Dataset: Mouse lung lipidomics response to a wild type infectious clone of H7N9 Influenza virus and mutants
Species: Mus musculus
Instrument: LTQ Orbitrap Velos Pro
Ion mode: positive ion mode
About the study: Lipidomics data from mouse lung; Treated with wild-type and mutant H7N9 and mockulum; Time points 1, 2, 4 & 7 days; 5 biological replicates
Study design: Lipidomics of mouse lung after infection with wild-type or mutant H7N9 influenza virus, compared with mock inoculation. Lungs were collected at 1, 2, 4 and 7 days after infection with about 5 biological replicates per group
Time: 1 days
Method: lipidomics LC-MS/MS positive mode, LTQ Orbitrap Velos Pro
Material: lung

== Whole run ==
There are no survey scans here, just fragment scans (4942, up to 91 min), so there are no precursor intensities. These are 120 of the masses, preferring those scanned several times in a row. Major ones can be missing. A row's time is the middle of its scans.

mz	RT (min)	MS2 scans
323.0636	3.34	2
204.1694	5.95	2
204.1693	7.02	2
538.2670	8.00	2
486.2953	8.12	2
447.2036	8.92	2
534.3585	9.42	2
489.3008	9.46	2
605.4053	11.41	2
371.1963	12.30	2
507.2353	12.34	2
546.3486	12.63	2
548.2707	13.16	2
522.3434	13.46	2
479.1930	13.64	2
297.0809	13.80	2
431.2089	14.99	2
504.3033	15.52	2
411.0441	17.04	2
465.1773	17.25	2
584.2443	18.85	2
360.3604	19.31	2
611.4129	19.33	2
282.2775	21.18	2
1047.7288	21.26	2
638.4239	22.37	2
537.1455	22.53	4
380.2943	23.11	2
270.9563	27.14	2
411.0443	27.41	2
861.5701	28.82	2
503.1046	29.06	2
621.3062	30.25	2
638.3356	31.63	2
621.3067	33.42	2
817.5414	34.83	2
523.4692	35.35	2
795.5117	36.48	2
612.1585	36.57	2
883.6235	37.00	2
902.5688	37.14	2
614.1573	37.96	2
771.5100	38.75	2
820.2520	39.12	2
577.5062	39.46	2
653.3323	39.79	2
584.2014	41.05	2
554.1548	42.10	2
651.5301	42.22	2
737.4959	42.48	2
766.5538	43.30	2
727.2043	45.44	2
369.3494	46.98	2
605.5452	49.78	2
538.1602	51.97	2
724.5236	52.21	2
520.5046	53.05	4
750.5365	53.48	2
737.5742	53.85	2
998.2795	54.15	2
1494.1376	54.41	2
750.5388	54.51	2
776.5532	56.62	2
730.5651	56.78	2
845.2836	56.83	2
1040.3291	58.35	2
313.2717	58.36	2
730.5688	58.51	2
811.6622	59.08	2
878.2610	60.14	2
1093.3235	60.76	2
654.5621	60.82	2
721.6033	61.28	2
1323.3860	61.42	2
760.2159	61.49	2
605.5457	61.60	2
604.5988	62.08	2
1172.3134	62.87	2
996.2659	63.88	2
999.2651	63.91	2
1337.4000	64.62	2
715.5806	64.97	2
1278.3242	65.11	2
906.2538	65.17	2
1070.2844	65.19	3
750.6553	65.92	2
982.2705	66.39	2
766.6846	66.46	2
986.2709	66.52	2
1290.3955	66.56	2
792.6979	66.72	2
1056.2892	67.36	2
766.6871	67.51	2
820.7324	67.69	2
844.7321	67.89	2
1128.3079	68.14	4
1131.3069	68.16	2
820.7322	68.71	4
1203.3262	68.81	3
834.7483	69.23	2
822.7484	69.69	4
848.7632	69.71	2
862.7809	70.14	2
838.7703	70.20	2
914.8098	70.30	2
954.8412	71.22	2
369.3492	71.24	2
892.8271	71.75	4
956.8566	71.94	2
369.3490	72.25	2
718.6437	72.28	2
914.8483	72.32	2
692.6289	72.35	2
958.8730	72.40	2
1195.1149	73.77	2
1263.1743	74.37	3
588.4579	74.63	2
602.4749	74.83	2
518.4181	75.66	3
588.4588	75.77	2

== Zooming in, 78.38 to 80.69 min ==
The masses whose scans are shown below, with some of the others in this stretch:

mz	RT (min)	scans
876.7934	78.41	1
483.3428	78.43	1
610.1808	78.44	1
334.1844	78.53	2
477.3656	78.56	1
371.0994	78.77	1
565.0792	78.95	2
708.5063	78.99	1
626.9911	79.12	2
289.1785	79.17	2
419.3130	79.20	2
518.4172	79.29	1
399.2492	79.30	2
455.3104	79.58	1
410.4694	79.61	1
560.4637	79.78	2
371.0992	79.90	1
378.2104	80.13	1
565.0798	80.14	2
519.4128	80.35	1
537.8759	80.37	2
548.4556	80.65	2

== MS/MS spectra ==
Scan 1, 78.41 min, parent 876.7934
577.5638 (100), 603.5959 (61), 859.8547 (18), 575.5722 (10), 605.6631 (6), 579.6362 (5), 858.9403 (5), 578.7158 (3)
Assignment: The ion is C55H106NO6+. A better scan would help confirm this.

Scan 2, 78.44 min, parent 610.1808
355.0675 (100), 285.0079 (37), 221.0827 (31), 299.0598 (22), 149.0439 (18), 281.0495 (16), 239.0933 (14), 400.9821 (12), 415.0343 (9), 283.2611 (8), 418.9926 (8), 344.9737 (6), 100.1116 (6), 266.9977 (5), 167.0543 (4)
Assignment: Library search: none. No confident formula. By mass alone: 149.0439 C5H9O5+, 100.1116 C6H14N+.

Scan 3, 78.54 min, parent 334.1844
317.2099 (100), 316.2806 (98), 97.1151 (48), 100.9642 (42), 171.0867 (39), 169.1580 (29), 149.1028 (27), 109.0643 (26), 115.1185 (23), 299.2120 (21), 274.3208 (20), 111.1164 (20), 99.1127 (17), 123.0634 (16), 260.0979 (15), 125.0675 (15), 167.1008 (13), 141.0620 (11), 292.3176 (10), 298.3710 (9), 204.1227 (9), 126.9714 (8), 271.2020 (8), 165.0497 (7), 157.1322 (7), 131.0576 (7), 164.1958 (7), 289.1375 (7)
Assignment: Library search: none. No confident formula. By mass alone: 171.0867 C6H11N4O2+, 169.1580 C11H21O+, 111.1164 C8H15+, 109.0643 C7H9O+.

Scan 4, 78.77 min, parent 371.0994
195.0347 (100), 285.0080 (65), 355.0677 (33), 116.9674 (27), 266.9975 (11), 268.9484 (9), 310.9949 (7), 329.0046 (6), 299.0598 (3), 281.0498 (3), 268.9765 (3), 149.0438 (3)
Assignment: Likely siloxane background ion.

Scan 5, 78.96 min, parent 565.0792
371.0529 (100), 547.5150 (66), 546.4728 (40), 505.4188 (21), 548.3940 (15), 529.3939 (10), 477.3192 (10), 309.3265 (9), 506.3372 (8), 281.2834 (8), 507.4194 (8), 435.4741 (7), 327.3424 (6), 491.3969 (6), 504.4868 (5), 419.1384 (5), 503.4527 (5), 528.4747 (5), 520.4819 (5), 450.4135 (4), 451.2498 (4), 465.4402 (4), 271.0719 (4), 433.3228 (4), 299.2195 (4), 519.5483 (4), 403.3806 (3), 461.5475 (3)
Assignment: Tentatively dTDP-D-glucose, Cc1cn(C2CC(O)C(COP(=O)(O)OP(=O)(O)OC3OC(CO)C(O)C(O)C3O)O2)c(=O)[nH]c1=O or a related isomer (C16H26N2O16P2, [M+H]+).

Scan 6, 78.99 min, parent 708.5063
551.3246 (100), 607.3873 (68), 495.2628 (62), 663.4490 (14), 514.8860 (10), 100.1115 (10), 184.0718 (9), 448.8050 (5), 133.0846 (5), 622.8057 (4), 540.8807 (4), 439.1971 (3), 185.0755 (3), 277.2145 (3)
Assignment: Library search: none. No confident formula. Precursor loses C2H7N to 663.4490. By mass alone: 100.1115 C6H14N+.

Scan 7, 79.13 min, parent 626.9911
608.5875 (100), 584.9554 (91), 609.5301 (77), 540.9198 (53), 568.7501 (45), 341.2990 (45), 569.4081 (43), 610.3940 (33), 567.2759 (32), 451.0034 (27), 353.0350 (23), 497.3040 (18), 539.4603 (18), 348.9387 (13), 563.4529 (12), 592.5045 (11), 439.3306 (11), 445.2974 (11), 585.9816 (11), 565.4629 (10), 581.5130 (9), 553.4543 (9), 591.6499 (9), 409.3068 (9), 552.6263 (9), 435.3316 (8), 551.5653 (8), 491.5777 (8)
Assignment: Likely inorganic or metal-containing ion. A better scan would help confirm this.

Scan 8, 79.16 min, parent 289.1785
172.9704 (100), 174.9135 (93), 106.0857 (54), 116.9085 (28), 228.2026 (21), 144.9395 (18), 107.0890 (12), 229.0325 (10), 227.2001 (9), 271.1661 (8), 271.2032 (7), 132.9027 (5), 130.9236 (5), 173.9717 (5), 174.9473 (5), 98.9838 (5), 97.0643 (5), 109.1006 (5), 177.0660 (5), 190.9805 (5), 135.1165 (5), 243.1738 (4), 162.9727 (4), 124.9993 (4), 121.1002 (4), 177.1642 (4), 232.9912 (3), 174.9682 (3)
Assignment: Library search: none. No confident formula. By mass alone: 97.0643 C6H9O+.

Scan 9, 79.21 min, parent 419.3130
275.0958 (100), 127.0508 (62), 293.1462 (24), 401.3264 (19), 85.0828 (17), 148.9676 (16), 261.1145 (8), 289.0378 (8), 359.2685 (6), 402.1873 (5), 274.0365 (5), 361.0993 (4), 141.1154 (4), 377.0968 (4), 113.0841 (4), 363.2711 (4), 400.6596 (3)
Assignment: The ion is C26H43O4+. A better scan would help confirm this. Much of the strong signal is not assigned to this ion.

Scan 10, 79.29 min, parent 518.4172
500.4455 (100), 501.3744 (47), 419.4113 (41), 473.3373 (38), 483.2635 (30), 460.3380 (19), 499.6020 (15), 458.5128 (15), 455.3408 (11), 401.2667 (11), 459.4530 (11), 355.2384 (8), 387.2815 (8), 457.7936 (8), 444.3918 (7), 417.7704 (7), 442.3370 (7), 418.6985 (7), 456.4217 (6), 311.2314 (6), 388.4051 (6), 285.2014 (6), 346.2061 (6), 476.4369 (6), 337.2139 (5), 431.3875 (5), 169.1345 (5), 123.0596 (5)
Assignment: Best ion formula, uncertain: C32H56NO4+.

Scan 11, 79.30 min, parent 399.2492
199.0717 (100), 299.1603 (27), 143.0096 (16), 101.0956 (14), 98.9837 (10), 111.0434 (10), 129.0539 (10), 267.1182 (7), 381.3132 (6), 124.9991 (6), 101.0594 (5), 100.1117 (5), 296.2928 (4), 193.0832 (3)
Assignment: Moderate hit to Tri(butoxyethyl)phosphate, CCCCOCCOP(=O)(OCCOCCCC)OCCOCCCC; C18H39O7P as [M+H]+. The formula is firmer than the structure.
Peak formulas, by exact mass: 98.9837 H4O4P+; 101.0956 C6H13O+; 124.9991 C2H6O4P+; 143.0096 C2H8O5P+; 199.0717 C6H16O5P+; 299.1603 C12H28O6P+

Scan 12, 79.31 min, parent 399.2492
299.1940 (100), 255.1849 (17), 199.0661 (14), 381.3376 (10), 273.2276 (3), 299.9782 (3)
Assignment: The ion is C18H40O7P+. A better scan would help confirm this. Much of the strong signal is not assigned to this ion.

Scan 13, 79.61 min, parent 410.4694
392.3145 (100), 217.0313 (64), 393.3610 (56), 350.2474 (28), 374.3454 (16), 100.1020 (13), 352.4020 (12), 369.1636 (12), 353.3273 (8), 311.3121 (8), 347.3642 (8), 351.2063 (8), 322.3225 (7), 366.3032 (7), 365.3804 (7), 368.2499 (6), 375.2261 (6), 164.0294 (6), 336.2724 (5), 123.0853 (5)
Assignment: Best ion formula, uncertain: C28H60N+.

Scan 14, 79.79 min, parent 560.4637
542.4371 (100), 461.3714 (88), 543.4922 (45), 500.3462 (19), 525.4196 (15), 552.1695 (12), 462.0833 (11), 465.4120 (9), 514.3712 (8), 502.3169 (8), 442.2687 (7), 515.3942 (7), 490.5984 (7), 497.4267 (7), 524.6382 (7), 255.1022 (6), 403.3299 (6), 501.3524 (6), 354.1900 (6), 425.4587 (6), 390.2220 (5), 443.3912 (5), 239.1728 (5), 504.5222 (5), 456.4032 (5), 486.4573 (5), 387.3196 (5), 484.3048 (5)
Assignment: Best ion formula, uncertain: C35H62NO4+. A better scan would help confirm this.

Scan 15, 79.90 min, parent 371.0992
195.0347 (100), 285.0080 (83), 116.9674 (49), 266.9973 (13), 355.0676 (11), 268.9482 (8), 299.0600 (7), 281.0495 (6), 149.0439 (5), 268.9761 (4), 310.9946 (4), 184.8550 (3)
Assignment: Likely siloxane background ion. A better scan would help confirm this.

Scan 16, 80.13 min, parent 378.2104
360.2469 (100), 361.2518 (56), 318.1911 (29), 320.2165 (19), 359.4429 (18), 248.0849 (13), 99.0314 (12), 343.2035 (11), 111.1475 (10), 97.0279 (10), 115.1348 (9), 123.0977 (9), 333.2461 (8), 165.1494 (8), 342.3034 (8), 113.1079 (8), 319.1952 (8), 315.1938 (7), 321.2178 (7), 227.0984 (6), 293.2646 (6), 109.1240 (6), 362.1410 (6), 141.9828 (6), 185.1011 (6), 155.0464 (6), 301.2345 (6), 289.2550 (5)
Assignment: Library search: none. No confident formula. Precursor loses C2H4O2 to 318.1911. By mass alone: 97.0279 C5H5O2+.

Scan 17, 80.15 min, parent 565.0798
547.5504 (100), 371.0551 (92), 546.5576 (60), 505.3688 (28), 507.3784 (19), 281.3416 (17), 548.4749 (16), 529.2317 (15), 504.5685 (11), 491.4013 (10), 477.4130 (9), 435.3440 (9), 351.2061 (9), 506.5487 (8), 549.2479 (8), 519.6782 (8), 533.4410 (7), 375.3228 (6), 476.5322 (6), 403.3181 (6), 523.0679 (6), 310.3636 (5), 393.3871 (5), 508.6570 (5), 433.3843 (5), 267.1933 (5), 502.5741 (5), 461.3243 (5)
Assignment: Best ion formula, uncertain: C16H27N2O16P2+.

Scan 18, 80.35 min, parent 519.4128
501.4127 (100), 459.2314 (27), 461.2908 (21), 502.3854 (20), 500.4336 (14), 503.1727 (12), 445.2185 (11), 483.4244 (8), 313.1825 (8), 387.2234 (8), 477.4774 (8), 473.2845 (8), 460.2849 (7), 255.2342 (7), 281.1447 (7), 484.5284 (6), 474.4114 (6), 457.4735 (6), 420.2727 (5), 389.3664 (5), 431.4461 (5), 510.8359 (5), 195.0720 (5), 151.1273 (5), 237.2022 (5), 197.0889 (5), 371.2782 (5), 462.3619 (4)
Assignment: Best ion formula, uncertain: C31H55N2O4+. A better scan would help confirm this. Much of the strong signal is not assigned to this ion.

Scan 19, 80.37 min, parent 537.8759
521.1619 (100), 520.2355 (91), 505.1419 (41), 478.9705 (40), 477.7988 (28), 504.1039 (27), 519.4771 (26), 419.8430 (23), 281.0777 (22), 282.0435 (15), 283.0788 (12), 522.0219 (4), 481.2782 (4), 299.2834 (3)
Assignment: Likely inorganic or metal-containing ion. A better scan would help confirm this.

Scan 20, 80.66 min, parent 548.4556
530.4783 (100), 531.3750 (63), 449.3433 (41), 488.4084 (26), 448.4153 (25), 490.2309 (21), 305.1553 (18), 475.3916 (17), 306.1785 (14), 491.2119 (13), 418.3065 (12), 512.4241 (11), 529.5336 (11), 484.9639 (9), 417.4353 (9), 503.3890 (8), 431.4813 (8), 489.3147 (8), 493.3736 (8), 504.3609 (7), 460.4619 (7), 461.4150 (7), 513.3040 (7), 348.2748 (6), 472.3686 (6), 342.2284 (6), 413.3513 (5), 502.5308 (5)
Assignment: Best ion formula, uncertain: C34H60NO4+. What was isolated is the M+2 isotope of that ion.

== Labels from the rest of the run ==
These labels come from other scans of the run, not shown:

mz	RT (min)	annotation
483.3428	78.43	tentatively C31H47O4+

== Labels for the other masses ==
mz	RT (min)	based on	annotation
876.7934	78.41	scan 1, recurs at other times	probably C55H106NO6+ (perhaps background, or a peak's tail)
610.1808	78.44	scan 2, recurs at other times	unknown (perhaps background, or a peak's tail)
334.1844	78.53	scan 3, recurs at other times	unknown (perhaps background, or a peak's tail)
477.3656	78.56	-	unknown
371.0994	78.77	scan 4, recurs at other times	probably a siloxane background ion (perhaps background, or a peak's tail)
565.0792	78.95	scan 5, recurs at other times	tentatively dTDP-D-glucose or an isomer, C16H26N2O16P2 [M+H]+ (perhaps background, or a peak's tail)
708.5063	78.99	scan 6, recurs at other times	unknown (perhaps background, or a peak's tail)
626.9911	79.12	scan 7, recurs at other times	probably an inorganic or metal-containing ion (perhaps background, or a peak's tail)
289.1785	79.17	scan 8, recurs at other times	unknown (perhaps background, or a peak's tail)
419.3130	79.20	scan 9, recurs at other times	probably C26H43O4+ (the spectrum may be mixed) (perhaps background, or a peak's tail)
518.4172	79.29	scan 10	tentatively C32H56NO4+
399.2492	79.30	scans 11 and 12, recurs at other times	tentatively Tri(butoxyethyl)phosphate or an isomer, C18H39O7P [M+H]+, usually a lab contaminant (perhaps background, or a peak's tail)
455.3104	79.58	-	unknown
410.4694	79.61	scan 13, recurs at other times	tentatively C28H60N+ (perhaps background, or a peak's tail)
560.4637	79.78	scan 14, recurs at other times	tentatively C35H62NO4+ (perhaps background, or a peak's tail)
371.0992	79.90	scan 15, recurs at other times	probably a siloxane background ion (perhaps background, or a peak's tail)
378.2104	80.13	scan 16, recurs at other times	unknown (perhaps background, or a peak's tail)
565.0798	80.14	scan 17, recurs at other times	tentatively C16H27N2O16P2+ (perhaps background, or a peak's tail)
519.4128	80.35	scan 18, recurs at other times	tentatively C31H55N2O4+ (the spectrum may be mixed) (perhaps background, or a peak's tail)
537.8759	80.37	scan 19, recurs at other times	probably an inorganic or metal-containing ion (perhaps background, or a peak's tail)
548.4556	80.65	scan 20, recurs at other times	perhaps an isotope peak of C34H60NO4+ (perhaps background, or a peak's tail)